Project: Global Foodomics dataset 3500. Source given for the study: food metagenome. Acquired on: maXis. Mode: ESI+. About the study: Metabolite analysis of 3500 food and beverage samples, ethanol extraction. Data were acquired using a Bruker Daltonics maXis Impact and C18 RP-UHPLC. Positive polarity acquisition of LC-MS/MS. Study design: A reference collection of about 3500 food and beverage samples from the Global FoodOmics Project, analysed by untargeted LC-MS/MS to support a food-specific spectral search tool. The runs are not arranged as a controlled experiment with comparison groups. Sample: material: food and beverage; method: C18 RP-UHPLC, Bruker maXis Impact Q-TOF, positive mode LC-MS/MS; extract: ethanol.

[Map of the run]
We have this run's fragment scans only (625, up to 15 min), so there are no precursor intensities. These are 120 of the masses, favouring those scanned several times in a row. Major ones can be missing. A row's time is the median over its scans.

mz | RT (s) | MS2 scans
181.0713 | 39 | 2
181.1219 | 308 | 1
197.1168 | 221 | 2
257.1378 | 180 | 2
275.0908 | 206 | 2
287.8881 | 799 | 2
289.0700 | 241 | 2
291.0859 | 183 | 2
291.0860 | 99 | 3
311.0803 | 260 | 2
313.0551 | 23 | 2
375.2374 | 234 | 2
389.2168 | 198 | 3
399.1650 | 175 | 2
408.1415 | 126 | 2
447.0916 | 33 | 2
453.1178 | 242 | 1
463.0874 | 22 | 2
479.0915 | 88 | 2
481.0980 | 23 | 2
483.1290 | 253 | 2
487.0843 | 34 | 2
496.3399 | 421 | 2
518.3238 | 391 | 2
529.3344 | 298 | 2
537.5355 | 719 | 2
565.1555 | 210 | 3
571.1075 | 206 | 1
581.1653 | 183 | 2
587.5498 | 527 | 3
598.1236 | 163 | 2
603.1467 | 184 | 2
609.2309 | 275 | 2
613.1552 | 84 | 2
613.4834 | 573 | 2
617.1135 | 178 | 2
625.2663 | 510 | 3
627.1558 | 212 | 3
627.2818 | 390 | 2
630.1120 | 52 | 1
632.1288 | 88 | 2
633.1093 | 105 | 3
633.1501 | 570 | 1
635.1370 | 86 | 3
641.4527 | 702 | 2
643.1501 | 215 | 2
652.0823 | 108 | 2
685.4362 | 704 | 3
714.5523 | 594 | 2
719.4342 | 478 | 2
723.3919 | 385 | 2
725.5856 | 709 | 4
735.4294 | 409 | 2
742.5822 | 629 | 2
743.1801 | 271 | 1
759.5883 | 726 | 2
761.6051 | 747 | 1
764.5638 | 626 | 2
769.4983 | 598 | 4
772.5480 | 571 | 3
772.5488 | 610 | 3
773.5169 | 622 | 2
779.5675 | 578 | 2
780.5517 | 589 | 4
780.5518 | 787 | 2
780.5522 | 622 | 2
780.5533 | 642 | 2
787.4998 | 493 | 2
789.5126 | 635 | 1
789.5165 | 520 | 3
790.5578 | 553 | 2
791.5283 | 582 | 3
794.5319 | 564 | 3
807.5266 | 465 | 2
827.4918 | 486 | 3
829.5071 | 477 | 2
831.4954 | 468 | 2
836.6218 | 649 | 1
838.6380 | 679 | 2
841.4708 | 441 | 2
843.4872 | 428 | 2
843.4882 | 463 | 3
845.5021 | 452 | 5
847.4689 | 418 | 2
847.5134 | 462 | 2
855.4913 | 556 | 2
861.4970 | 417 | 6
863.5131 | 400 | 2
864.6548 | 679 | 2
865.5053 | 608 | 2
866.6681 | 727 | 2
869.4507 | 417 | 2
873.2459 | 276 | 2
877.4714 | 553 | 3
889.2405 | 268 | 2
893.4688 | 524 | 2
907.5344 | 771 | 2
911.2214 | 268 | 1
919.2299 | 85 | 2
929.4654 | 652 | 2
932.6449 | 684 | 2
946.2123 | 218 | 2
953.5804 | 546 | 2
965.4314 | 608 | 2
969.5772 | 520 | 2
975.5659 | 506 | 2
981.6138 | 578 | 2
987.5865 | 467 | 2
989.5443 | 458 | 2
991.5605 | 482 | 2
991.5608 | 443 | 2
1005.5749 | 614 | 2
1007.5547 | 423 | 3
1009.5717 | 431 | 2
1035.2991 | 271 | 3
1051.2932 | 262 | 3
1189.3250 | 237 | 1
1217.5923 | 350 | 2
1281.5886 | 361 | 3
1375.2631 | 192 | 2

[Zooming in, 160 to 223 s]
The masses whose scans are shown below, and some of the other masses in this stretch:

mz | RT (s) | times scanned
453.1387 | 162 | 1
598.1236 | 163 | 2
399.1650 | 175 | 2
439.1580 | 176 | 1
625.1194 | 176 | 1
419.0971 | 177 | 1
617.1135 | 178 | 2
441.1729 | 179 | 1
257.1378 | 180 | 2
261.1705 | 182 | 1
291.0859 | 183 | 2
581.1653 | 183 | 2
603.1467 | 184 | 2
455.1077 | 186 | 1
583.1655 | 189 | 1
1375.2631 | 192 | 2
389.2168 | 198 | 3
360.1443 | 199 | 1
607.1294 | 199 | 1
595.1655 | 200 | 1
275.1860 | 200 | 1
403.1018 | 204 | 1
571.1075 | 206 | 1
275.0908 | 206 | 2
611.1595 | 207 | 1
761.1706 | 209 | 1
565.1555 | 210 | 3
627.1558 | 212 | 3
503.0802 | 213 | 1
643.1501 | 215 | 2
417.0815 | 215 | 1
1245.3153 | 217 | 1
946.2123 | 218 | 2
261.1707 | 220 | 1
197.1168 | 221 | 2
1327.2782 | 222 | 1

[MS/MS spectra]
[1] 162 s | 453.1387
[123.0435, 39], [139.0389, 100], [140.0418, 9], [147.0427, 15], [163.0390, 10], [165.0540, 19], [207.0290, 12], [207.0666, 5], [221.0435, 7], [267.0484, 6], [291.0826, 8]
[M+H]+ of C21H24O11; a weak lead is Catechin 7-O-glucopyranoside, OCC1OC(Oc2cc(O)c3c(c2)OC(c2ccc(O)c(O)c2)C(O)C3)C(O)C(O)C1O or something close to it. Confidence 0.52. Class: Flavonoids.
Chance of each structure for C21H24O11 [M+H]+: Catechin 7-O-glucopyranoside, OCC1OC(Oc2cc(O)c3c(c2)OC(c2ccc(O)c(O)c2)C(O)C3)C(O)C(O)C1O, p=0.41; Catechin-5-O-glucoside, OCC1OC(Oc2cc(O)cc3c2CC(O)C(c2ccc(O)c(O)c2)O3)C(O)C(O)C1O, p=0.17; Catechin 4'-O-glucopyranoside, OCC1OC(Oc2ccc(C3Oc4cc(O)cc(O)c4CC3O)cc2O)C(O)C(O)C1O, p=0.07; Catechin 3'-glucoside, OCC1OC(Oc2cc(C3Oc4cc(O)cc(O)c4CC3O)ccc2O)C(O)C(O)C1O, p=0.05; other, p=0.30
Peak formulas, by exact mass: m/z 267.0484 C12H11O7+ (C9H14O4 lost); m/z 221.0435 C11H9O5+; m/z 207.0290 C10H7O5+; m/z 165.0540 C9H9O3+; m/z 163.0390 C9H7O3+; m/z 147.0427 C9H7O2+; m/z 139.0389 C7H7O3+; m/z 123.0435 C7H7O2+

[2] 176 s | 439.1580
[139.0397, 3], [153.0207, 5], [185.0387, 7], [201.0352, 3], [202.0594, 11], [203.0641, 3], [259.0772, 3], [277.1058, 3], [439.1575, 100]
C19H28NaO10+; most likely C19H28O10 as [M+Na]+. No structure assigned. This scan alone may not settle the call. Confidence 0.80.
Chance of each structure for C19H28O10 [M+Na]+: COc1cc(C=CCO)ccc1OC(CO)COC1OC(CO)C(O)C(O)C1O, p=0.23; other, p=0.77
Peak formulas, by exact mass: m/z 439.1575 C19H28NaO10+ (precursor); m/z 277.1058 C15H17O5+; m/z 259.0772 C9H16NaO7+ (C10H12O3 lost); m/z 202.0594 C10H11NaO3+•; m/z 201.0352 C6H10NaO6+

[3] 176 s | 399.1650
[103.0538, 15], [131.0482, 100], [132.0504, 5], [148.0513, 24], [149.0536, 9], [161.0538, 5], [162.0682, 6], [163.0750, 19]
C19H27O9+; most likely C19H26O9 as [M+H]+. No structure assigned. Confidence 0.93.
Peak formulas, by exact mass: m/z 163.0750 C10H11O2+; m/z 148.0513 C9H8O2+•; m/z 131.0482 C9H7O+; m/z 103.0538 C8H7+

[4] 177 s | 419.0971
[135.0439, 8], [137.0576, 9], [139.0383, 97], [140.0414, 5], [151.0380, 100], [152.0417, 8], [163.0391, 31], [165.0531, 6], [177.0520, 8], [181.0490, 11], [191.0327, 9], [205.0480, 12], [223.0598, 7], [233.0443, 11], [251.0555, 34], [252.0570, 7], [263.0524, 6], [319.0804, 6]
The ion is C20H19O10+. Confidence 0.93. Class: Flavonoids.
Peak formulas, by exact mass: m/z 319.0804 C16H15O7+ (C4H4O3 lost); m/z 251.0555 C12H11O6+ (C8H8O4 lost); m/z 233.0443 C12H9O5+ (C8H10O5 lost); m/z 223.0598 C11H11O5+ (C9H8O5 lost); m/z 205.0480 C11H9O4+; m/z 191.0327 C10H7O4+; m/z 181.0490 C9H9O4+; m/z 163.0391 C9H7O3+; m/z 151.0380 C8H7O3+; m/z 139.0383 C7H7O3+; m/z 135.0439 C8H7O2+

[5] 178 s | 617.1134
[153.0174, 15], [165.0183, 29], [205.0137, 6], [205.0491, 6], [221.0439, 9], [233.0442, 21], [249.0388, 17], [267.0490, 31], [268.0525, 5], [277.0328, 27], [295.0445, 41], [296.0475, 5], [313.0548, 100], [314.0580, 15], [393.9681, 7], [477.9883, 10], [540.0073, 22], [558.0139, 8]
C28H25O16+; most likely C28H24O16 as [M+H]+. No structure assigned. Confidence 0.97. Class: Flavonoids.
Peak formulas, by exact mass: m/z 313.0548 C13H13O9+; m/z 295.0445 C13H11O8+; m/z 277.0328 C13H9O7+; m/z 267.0490 C12H11O7+; m/z 249.0388 C12H9O6+; m/z 233.0442 C12H9O5+; m/z 221.0439 C11H9O5+; m/z 205.0491 C11H9O4+; m/z 165.0183 C8H5O4+; m/z 153.0174 C7H5O4+

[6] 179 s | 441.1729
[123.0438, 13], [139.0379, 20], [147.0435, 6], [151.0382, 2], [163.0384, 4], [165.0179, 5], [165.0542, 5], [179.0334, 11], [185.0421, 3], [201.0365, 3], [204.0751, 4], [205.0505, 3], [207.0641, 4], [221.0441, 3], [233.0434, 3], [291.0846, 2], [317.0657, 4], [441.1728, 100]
[M+Na]+ of C19H30O10; a weak lead is COc1cc(CCCO)ccc1OC(CO)COC1OC(CO)C(O)C(O)C1O or something close to it. Confidence 0.51.
Chance of each structure for C19H30O10 [M+Na]+: COc1cc(CCCO)ccc1OC(CO)COC1OC(CO)C(O)C(O)C1O, p=0.10; other, p=0.90
Peak formulas, by exact mass: m/z 441.1728 C19H30NaO10+ (precursor); m/z 291.0846 C13H16NaO6+ (C6H14O4 lost); m/z 233.0434 C12H9O5+; m/z 221.0441 C11H9O5+; m/z 207.0641 C11H11O4+; m/z 204.0751 C10H13NaO3+•; m/z 201.0365 C6H10NaO6+; m/z 185.0421 C6H10NaO5+; m/z 179.0334 C9H7O4+; m/z 165.0542 C9H9O3+; m/z 165.0179 C8H5O4+; m/z 163.0384 C9H7O3+; m/z 151.0382 C8H7O3+; m/z 147.0435 C9H7O2+; m/z 139.0379 C7H7O3+; m/z 123.0438 C7H7O2+

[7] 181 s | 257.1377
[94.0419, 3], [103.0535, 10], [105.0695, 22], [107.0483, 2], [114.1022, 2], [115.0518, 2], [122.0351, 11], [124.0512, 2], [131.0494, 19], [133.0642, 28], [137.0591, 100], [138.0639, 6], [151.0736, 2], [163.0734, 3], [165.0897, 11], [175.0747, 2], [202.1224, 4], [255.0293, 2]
C13H21O5+; most likely C13H20O5 as [M+H]+. No structure assigned. Confidence 0.95.
Chance of each structure for C13H20O5 [M+H]+: 2-[4-(3-Hydroxypropyl)-2-methoxyphenoxy]-1,3-propanediol, COc1cc(CCCO)ccc1OC(CO)CO, p=0.38; COc1cc(CCC(O)CC(O)CO)ccc1O (in silico), p=0.07; 6-(3-hydroxy-4-methoxyphenyl)hexane-1,2,4-triol, COc1ccc(CCC(O)CC(O)CO)cc1O, p=0.03; other, p=0.52
Peak formulas, by exact mass: m/z 165.0897 C10H13O2+ (C3H8O3 lost); m/z 137.0591 C8H9O2+ (C5H12O3 lost); m/z 133.0642 C9H9O+; m/z 131.0494 C9H7O+; m/z 122.0351 C7H6O2+•; m/z 105.0695 C8H9+ (C5H12O5 lost); m/z 103.0535 C8H7+

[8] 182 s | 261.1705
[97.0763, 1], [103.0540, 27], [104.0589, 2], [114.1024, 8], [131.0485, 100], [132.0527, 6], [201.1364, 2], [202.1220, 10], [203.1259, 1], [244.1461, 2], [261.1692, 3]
C14H21N4O+; most likely C14H20N4O as [M+H]+. No structure assigned. Confidence 0.98. Class: Cinnamic acids and derivatives.
Chance of each structure for C14H20N4O [M+H]+: N-[4-(diaminomethylideneamino)butyl]-3-phenylprop-2-enamide, N=C(N)NCCCCNC(=O)C=Cc1ccccc1 (in silico), p=0.23; other, p=0.77
Peak formulas, by exact mass: m/z 261.1692 C14H21N4O+ (precursor); m/z 202.1220 C13H16NO+ (CH5N3 lost); m/z 131.0485 C9H7O+ (C5H14N4 lost); m/z 114.1024 C5H12N3+ (C9H9NO lost); m/z 103.0540 C8H7+ (C6H14N4O lost)

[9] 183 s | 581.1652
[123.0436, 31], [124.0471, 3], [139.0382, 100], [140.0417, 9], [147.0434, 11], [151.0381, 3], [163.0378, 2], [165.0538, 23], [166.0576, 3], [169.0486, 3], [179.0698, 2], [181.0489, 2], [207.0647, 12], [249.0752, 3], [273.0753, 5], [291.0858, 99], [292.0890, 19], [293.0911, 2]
The ion is C30H29O12+. Confidence 1.00. Class: Flavonoids.
Peak formulas, by exact mass: m/z 291.0858 C15H15O6+; m/z 273.0753 C15H13O5+; m/z 207.0647 C11H11O4+; m/z 165.0538 C9H9O3+; m/z 147.0434 C9H7O2+; m/z 139.0382 C7H7O3+; m/z 123.0436 C7H7O2+

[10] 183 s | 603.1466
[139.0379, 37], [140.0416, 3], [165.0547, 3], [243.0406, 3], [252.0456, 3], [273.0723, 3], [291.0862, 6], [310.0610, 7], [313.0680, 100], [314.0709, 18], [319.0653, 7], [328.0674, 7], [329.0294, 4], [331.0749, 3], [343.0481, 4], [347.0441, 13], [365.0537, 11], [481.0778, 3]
The ion is C30H28NaO12+. Confidence 0.98. Class: Flavonoids.
Peak formulas, by exact mass: m/z 319.0653 C12H15O10+; m/z 291.0862 C15H15O6+; m/z 139.0379 C7H7O3+

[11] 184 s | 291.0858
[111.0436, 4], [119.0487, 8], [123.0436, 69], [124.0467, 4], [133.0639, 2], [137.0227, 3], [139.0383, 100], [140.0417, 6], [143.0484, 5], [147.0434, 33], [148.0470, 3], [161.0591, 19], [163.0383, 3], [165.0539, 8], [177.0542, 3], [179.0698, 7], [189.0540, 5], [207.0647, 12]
[M+H]+, C15H14O6, Oc1cc(O)c2c(c1)OC(c1ccc(O)c(O)c1)C(O)C2, epicatechin [level 2] Alternative with the same formula: 3`,4,4`,5,7-Pentahydroxyflavan (Oc1cc(O)c2c(c1)OC(c1ccc(O)c(O)c1)CC2O). Compound class: Phenylpropanoids and polyketides / Flavonoids.
Peak formulas, by exact mass: m/z 207.0647 C11H11O4+ (C4H4O2 lost); m/z 189.0540 C11H9O3+ (C4H6O3 lost); m/z 179.0698 C10H11O3+ (C5H4O3 lost); m/z 177.0542 C10H9O3+ (C5H6O3 lost); m/z 165.0539 C9H9O3+ (C6H6O3 lost); m/z 163.0383 C9H7O3+ (C6H8O3 lost); m/z 161.0591 C10H9O2+ (C5H6O4 lost); m/z 147.0434 C9H7O2+ (C6H8O4 lost); m/z 143.0484 C10H7O+ (C5H8O5 lost); m/z 139.0383 C7H7O3+ (C8H8O3 lost); m/z 137.0227 C7H5O3+ (C8H10O3 lost); m/z 133.0639 C9H9O+ (C6H6O5 lost); m/z 123.0436 C7H7O2+ (C8H8O4 lost); m/z 119.0487 C8H7O+ (C7H8O5 lost); m/z 111.0436 C6H7O2+ (C9H8O4 lost)

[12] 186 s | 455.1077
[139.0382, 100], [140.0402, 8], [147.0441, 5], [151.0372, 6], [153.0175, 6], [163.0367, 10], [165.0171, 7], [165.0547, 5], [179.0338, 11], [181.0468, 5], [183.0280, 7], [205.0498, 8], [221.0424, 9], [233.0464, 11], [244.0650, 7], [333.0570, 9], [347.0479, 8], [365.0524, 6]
Candidate ion formulas, none certain: C14H23N4O11S+, score 0.12. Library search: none.

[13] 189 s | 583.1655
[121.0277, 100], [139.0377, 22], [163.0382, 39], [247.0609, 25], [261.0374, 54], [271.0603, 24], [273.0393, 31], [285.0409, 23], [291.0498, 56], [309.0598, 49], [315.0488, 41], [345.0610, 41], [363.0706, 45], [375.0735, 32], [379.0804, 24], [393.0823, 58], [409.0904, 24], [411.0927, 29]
C26H31O15+; most likely C26H30O15 as [M+H]+. No structure assigned. Confidence 0.96.
Chance of each structure for C26H30O15 [M+H]+: O=C(CC(=O)c1c(O)c(C2OCC(O)C(O)C2O)c(O)c(C2OC(CO)C(O)C(O)C2O)c1O)c1ccc(O)cc1, p=0.12; other, p=0.88
Peak formulas, by exact mass: m/z 411.0927 C18H19O11+ (C8H12O4 lost); m/z 393.0823 C18H17O10+ (C8H14O5 lost); m/z 375.0735 C11H19O14+; m/z 363.0706 C17H15O9+; m/z 345.0610 C17H13O8+; m/z 315.0488 C16H11O7+; m/z 309.0598 C14H13O8+; m/z 291.0498 C14H11O7+; m/z 273.0393 C14H9O6+; m/z 271.0603 C15H11O5+; m/z 261.0374 C13H9O6+; m/z 163.0382 C9H7O3+; m/z 139.0377 C7H7O3+; m/z 121.0277 C7H5O2+

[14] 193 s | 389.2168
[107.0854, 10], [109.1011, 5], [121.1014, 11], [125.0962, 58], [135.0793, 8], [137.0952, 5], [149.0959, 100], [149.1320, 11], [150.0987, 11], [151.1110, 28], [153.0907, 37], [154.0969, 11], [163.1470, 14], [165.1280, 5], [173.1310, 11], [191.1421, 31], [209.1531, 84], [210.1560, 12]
C19H33O8+; most likely C19H32O8 as [M+H]+. No structure assigned. Confidence 0.99. Class: Fatty Acyls.
Peak formulas, by exact mass: m/z 209.1531 C13H21O2+ (C6H12O6 lost); m/z 191.1421 C13H19O+ (C6H14O7 lost); m/z 173.1310 C13H17+; m/z 163.1470 C12H19+; m/z 153.0907 C9H13O2+; m/z 151.1110 C10H15O+; m/z 149.1320 C11H17+; m/z 149.0959 C10H13O+; m/z 137.0952 C9H13O+; m/z 135.0793 C9H11O+; m/z 125.0962 C8H13O+; m/z 121.1014 C9H13+; m/z 109.1011 C8H13+; m/z 107.0854 C8H11+

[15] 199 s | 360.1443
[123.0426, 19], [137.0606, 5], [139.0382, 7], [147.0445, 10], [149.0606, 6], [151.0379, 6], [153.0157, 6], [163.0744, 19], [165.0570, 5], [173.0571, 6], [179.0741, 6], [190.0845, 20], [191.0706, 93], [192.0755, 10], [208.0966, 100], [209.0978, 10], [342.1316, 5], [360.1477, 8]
C19H22NO6+; most likely C19H21NO6 as [M+H]+. No structure assigned. Confidence 0.96. Class: Flavonoids.
Chance of each structure for C19H21NO6 [M+H]+: Oc1ccc(C2Oc3cc(O)c(C4CCCN4)c(O)c3CC2O)cc1O (in silico), p=0.12; Oc1ccc(C2Oc3c(c(O)cc(O)c3C3CCCN3)CC2O)cc1O (in silico), p=0.03; other, p=0.85
Peak formulas, by exact mass: m/z 342.1316 C19H20NO5+ (H2O lost); m/z 208.0966 C11H14NO3+ (C8H8O3 lost); m/z 191.0706 C11H11O3+ (C8H11NO3 lost); m/z 190.0845 C11H12NO2+ (C8H10O4 lost); m/z 163.0744 C10H11O2+ (C9H11NO4 lost); m/z 151.0379 C8H7O3+; m/z 147.0445 C9H7O2+; m/z 139.0382 C7H7O3+

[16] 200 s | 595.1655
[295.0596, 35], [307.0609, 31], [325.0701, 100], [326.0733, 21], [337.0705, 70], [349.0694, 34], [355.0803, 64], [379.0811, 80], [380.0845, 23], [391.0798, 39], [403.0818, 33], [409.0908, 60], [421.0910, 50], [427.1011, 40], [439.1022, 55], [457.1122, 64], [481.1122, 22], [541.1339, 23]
Neutral formula C27H30O15 ([M+H]+); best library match Vicenin 2, SMILES O=c1cc(-c2ccc(O)cc2)oc2c(C3OC(CO)C(O)C(O)C3O)c(O)c(C3OC(CO)C(O)C(O)C3O)c(O)c12. Alternative with the same formula: 5,7-dihydroxy-3-(4-hydroxyphenyl)-6,8-bis[3,4,5-trihydroxy-6-(hydroxymethyl)oxan-2-yl]chromen-4-one (O=c1c(-c2ccc(O)cc2)coc2c(C3OC(CO)C(O)C(O)C3O)c(O)c(C3OC(CO)C(O)C(O)C3O)c(O)c12). (Phenylpropanoids and polyketides / Flavonoids).
Peak formulas, by exact mass: m/z 481.1122 C25H21O10+; m/z 457.1122 C23H21O10+ (C4H10O5 lost); m/z 427.1011 C22H19O9+ (C5H12O6 lost); m/z 355.0803 C19H15O7+; m/z 337.0705 C19H13O6+; m/z 325.0701 C18H13O6+; m/z 307.0609 C18H11O5+; m/z 295.0596 C17H11O5+

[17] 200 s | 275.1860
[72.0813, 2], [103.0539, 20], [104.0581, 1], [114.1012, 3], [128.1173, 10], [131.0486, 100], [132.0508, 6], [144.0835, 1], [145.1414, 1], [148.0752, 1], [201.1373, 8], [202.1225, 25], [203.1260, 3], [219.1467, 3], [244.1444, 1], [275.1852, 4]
C15H23N4O+; most likely C15H22N4O as [M+H]+. No structure assigned. Confidence 0.94.
Chance of each structure for C15H22N4O [M+H]+: CNC(=N)NCCCCNC(=O)C=Cc1ccccc1 (in silico), p=0.22; other, p=0.78
Peak formulas, by exact mass: m/z 275.1852 C15H23N4O+ (precursor); m/z 202.1225 C13H16NO+ (C2H7N3 lost); m/z 201.1373 C13H17N2+ (C2H6N2O lost); m/z 131.0486 C9H7O+ (C6H16N4 lost); m/z 128.1173 C6H14N3+ (C9H9NO lost); m/z 103.0539 C8H7+ (C7H16N4O lost)

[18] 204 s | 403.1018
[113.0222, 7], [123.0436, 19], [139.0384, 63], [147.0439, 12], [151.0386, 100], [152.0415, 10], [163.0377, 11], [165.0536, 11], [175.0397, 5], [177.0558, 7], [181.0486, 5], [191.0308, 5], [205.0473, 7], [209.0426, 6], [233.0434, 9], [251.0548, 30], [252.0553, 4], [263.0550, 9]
C20H19O9+; most likely C20H18O9 as [M+H]+. No structure assigned. Confidence 0.96.
Chance of each structure for C20H18O9 [M+H]+: O=C1COC(Cc2c(O)cc(O)c3c2OC(c2ccc(O)c(O)c2)C(O)C3)=C1O, p=0.15; O=C1COC(Cc2c(O)cc3c(c2O)CC(O)C(c2ccc(O)c(O)c2)O3)=C1O, p=0.10; other, p=0.75
Peak formulas, by exact mass: m/z 263.0550 C13H11O6+ (C7H8O3 lost); m/z 251.0548 C12H11O6+ (C8H8O3 lost); m/z 233.0434 C12H9O5+ (C8H10O4 lost); m/z 209.0426 C10H9O5+ (C10H10O4 lost); m/z 181.0486 C9H9O4+; m/z 165.0536 C9H9O3+; m/z 163.0377 C9H7O3+; m/z 151.0386 C8H7O3+; m/z 147.0439 C9H7O2+; m/z 139.0384 C7H7O3+; m/z 123.0436 C7H7O2+; m/z 113.0222 C5H5O3+

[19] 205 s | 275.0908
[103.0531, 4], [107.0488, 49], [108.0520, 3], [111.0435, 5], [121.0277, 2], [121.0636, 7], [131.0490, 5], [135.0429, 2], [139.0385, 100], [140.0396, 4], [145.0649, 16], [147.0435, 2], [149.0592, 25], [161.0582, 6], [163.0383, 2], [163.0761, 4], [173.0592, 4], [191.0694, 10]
[M+H]+, C15H14O5, Oc1ccc(C2Oc3cc(O)cc(O)c3CC2O)cc1, Afzelechin [level 2]. (Phenylpropanoids and polyketides / Flavonoids).
Peak formulas, by exact mass: m/z 191.0694 C11H11O3+ (C4H4O2 lost); m/z 173.0592 C11H9O2+ (C4H6O3 lost); m/z 163.0383 C9H7O3+ (C6H8O2 lost); m/z 161.0582 C10H9O2+ (C5H6O3 lost); m/z 149.0592 C9H9O2+ (C6H6O3 lost); m/z 147.0435 C9H7O2+ (C6H8O3 lost); m/z 145.0649 C10H9O+ (C5H6O4 lost); m/z 139.0385 C7H7O3+ (C8H8O2 lost); m/z 135.0429 C8H7O2+ (C7H8O3 lost); m/z 131.0490 C9H7O+ (C6H8O4 lost); m/z 121.0636 C8H9O+ (C7H6O4 lost); m/z 111.0435 C6H7O2+ (C9H8O3 lost); m/z 107.0488 C7H7O+ hydroxybenzyl; m/z 103.0531 C8H7+ (C7H8O5 lost)

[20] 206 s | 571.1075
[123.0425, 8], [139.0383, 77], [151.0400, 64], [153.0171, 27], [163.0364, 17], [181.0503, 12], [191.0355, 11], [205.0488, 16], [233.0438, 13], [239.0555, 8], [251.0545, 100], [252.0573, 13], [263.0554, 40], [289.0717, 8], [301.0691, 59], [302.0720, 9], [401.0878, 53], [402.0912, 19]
C27H23O14+; most likely C27H22O14 as [M+H]+. No structure assigned. Confidence 0.97. Class: Flavonoids.
Peak formulas, by exact mass: m/z 401.0878 C20H17O9+ (C7H6O5 lost); m/z 301.0691 C16H13O6+; m/z 263.0554 C13H11O6+; m/z 251.0545 C12H11O6+; m/z 239.0555 C11H11O6+; m/z 233.0438 C12H9O5+; m/z 205.0488 C11H9O4+; m/z 153.0171 C7H5O4+; m/z 139.0383 C7H7O3+

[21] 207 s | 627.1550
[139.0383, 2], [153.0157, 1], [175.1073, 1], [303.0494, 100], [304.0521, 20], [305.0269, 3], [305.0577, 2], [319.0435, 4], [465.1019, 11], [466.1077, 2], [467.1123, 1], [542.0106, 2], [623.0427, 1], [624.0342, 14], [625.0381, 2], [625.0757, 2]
The ion is C27H31O17+. Confidence 0.99. Class: Flavonoids.
Chance of each structure: Delphinidin 3,5-diglucoside, OCC1OC(Oc2cc3c(OC4OC(CO)C(O)C(O)C4O)cc(O)cc3[o+]c2-c2cc(O)c(O)c(O)c2)C(O)C(O)C1O as [M]+, p=0.18; q-Gal-glu, O=c1c(OC2OC(CO)C(O)C(O)C2O)c(-c2ccc(O)c(O)c2)oc2cc(OC3OC(CO)C(O)C(O)C3O)cc(O)c12 as [M+H]+, p=0.08; other, p=0.74
Peak formulas, by exact mass: m/z 465.1019 C21H21O12+ (C6H10O5 lost); m/z 319.0435 C15H11O8+; m/z 303.0494 C15H11O7+

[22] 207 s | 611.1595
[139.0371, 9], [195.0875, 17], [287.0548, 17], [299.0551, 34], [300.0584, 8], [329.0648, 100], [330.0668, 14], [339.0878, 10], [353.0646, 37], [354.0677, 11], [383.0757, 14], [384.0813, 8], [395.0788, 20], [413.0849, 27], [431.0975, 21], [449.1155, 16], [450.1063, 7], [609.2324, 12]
The ion is C27H31O16+. Confidence 1.00.
Peak formulas, by exact mass: m/z 431.0975 C21H19O10+ (C6H12O6 lost); m/z 413.0849 C21H17O9+ (C6H14O7 lost); m/z 395.0788 C14H19O13+; m/z 383.0757 C20H15O8+; m/z 353.0646 C19H13O7+; m/z 329.0648 C17H13O7+; m/z 299.0551 C16H11O6+; m/z 287.0548 C15H11O6+

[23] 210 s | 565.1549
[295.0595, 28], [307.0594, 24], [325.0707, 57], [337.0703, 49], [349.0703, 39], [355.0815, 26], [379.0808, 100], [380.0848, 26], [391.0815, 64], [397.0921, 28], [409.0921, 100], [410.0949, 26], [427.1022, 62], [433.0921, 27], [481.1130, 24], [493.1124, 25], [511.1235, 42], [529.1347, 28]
The ion is C26H29O14+. Confidence 1.00. Class: Flavonoids.
Peak formulas, by exact mass: m/z 529.1347 C26H25O12+ (2 H2O lost); m/z 511.1235 C26H23O11+ (3 H2O lost); m/z 493.1124 C26H21O10+; m/z 481.1130 C25H21O10+; m/z 433.0921 C24H17O8+; m/z 427.1022 C22H19O9+ (C4H10O5 lost); m/z 397.0921 C21H17O8+ (C5H12O6 lost); m/z 355.0815 C19H15O7+; m/z 337.0703 C19H13O6+; m/z 325.0707 C18H13O6+; m/z 307.0594 C18H11O5+; m/z 295.0595 C17H11O5+

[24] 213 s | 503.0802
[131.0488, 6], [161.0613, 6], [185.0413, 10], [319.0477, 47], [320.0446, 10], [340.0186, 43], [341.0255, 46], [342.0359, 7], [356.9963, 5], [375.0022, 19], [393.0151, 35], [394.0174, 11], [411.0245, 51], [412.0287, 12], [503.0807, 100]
The ion is C21H20NaO13+.

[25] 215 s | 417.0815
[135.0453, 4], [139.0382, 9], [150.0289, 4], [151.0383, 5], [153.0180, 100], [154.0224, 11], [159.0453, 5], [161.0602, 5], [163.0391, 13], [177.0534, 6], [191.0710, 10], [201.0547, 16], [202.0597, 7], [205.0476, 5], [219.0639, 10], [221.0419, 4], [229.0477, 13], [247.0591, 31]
The ion is C20H17O10+. Confidence 0.99.
Peak formulas, by exact mass: m/z 247.0591 C13H11O5+ (C7H6O5 lost); m/z 229.0477 C13H9O4+ (C7H8O6 lost); m/z 219.0639 C12H11O4+ (C8H6O6 lost); m/z 201.0547 C12H9O3+; m/z 177.0534 C10H9O3+; m/z 163.0391 C9H7O3+; m/z 161.0602 C10H9O2+; m/z 153.0180 C7H5O4+; m/z 151.0383 C8H7O3+; m/z 139.0382 C7H7O3+

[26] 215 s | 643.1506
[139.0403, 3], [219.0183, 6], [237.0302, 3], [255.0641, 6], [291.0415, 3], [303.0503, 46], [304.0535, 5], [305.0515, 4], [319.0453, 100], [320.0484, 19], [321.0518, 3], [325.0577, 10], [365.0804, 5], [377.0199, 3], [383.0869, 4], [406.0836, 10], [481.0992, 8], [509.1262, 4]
C27H31O18+; most likely C27H30O18 as [M+H]+. No structure assigned. Confidence 0.85. Class: Flavonoids.
Peak formulas, by exact mass: m/z 319.0453 C15H11O8+; m/z 303.0503 C15H11O7+; m/z 255.0641 C15H11O4+

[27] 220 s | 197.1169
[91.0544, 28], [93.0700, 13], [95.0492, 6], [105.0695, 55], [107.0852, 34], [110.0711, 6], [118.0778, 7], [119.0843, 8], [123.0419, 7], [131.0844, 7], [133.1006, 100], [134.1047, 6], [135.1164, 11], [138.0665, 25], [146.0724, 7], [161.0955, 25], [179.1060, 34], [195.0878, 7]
Neutral formula C11H16O3 ([M+H]+); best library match Loliolide, SMILES CC1(C)CC(O)CC2(C)OC(=O)C=C12. Class: Benzofurans.
Peak formulas, by exact mass: m/z 179.1060 C11H15O2+ (H2O lost); m/z 161.0955 C11H13O+ (2 H2O lost); m/z 135.1164 C10H15+ (CH2O3 lost); m/z 133.1006 C10H13+ (CH2O2 + H2O lost); m/z 131.0844 C10H11+; m/z 119.0843 C9H11+ (C2H6O3 lost); m/z 107.0852 C8H11+ (C3H6O3 lost); m/z 105.0695 C8H9+ (C3H8O3 lost); m/z 95.0492 C6H7O+ (C5H10O2 lost); m/z 93.0700 C7H9+ (C4H8O3 lost); m/z 91.0544 C7H7+ (C4H10O3 lost)

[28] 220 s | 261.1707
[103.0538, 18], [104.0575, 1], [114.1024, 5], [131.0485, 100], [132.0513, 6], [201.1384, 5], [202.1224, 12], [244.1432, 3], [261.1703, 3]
C14H21N4O+; most likely C14H20N4O as [M+H]+. No structure assigned. Confidence 0.98. Class: Cinnamic acids and derivatives.
Chance of each structure for C14H20N4O [M+H]+: N-[4-(diaminomethylideneamino)butyl]-3-phenylprop-2-enamide, N=C(N)NCCCCNC(=O)C=Cc1ccccc1 (in silico), p=0.23; other, p=0.77
Peak formulas, by exact mass: m/z 261.1703 C14H21N4O+ (precursor); m/z 202.1224 C13H16NO+ (CH5N3 lost); m/z 201.1384 C13H17N2+ (CH4N2O lost); m/z 131.0485 C9H7O+ (C5H14N4 lost); m/z 114.1024 C5H12N3+ (C9H9NO lost); m/z 103.0538 C8H7+ (C6H14N4O lost)

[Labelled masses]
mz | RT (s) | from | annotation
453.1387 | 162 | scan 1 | tentatively Catechin 7-O-glucopyranoside or an isomer, C21H24O11 [M+H]+
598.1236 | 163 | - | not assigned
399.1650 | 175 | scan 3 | probably C19H26O9 [M+H]+
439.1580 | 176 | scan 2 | probably C19H28O10 [M+Na]+
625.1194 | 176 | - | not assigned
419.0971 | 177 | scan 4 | C20H19O10+
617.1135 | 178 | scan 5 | probably C28H24O16 [M+H]+
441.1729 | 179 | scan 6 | tentatively COc1cc(CCCO)ccc1OC(CO)COC1OC(CO)C(O)C(O)C1O or an isomer, C19H30O10 [M+Na]+
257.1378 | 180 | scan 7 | probably C13H20O5 [M+H]+
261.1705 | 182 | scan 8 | probably C14H20N4O [M+H]+
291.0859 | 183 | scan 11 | putatively epicatechin or an isomer, C15H14O6 [M+H]+
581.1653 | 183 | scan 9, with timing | probably [2M+H]+ of the molecule that gives 291.0859 (putatively epicatechin or an isomer)
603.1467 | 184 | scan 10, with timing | probably [2M+Na]+ of the molecule that gives 291.0859 (putatively epicatechin or an isomer)
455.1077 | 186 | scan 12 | not assigned
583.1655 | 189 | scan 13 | probably C26H30O15 [M+H]+
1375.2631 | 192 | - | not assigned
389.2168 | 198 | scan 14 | probably C19H32O8 [M+H]+
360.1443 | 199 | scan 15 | probably C19H21NO6 [M+H]+
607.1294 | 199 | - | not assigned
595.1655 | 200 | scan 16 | putatively Vicenin 2 or an isomer, C27H30O15 [M+H]+
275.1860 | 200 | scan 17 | probably C15H22N4O [M+H]+
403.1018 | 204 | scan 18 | probably C20H18O9 [M+H]+
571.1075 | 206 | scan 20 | probably C27H22O14 [M+H]+
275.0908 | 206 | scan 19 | putatively Afzelechin, C15H14O5 [M+H]+
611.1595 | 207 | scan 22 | C27H31O16+
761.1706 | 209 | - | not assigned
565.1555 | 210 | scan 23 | C26H29O14+
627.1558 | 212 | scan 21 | C27H31O17+
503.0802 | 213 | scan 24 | probably C21H20NaO13+
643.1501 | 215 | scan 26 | probably C27H30O18 [M+H]+
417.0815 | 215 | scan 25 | C20H17O10+
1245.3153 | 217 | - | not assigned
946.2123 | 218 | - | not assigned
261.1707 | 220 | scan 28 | probably C14H20N4O [M+H]+
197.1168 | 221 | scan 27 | putatively Loliolide, C11H16O3 [M+H]+
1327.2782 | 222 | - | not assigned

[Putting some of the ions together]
- At 183 s, 3 masses probably come from one molecule, putatively epicatechin or an isomer (C15H14O6): 291.0859 [M+H]+, 581.1653 [2M+H]+ and 603.1467 [2M+Na]+.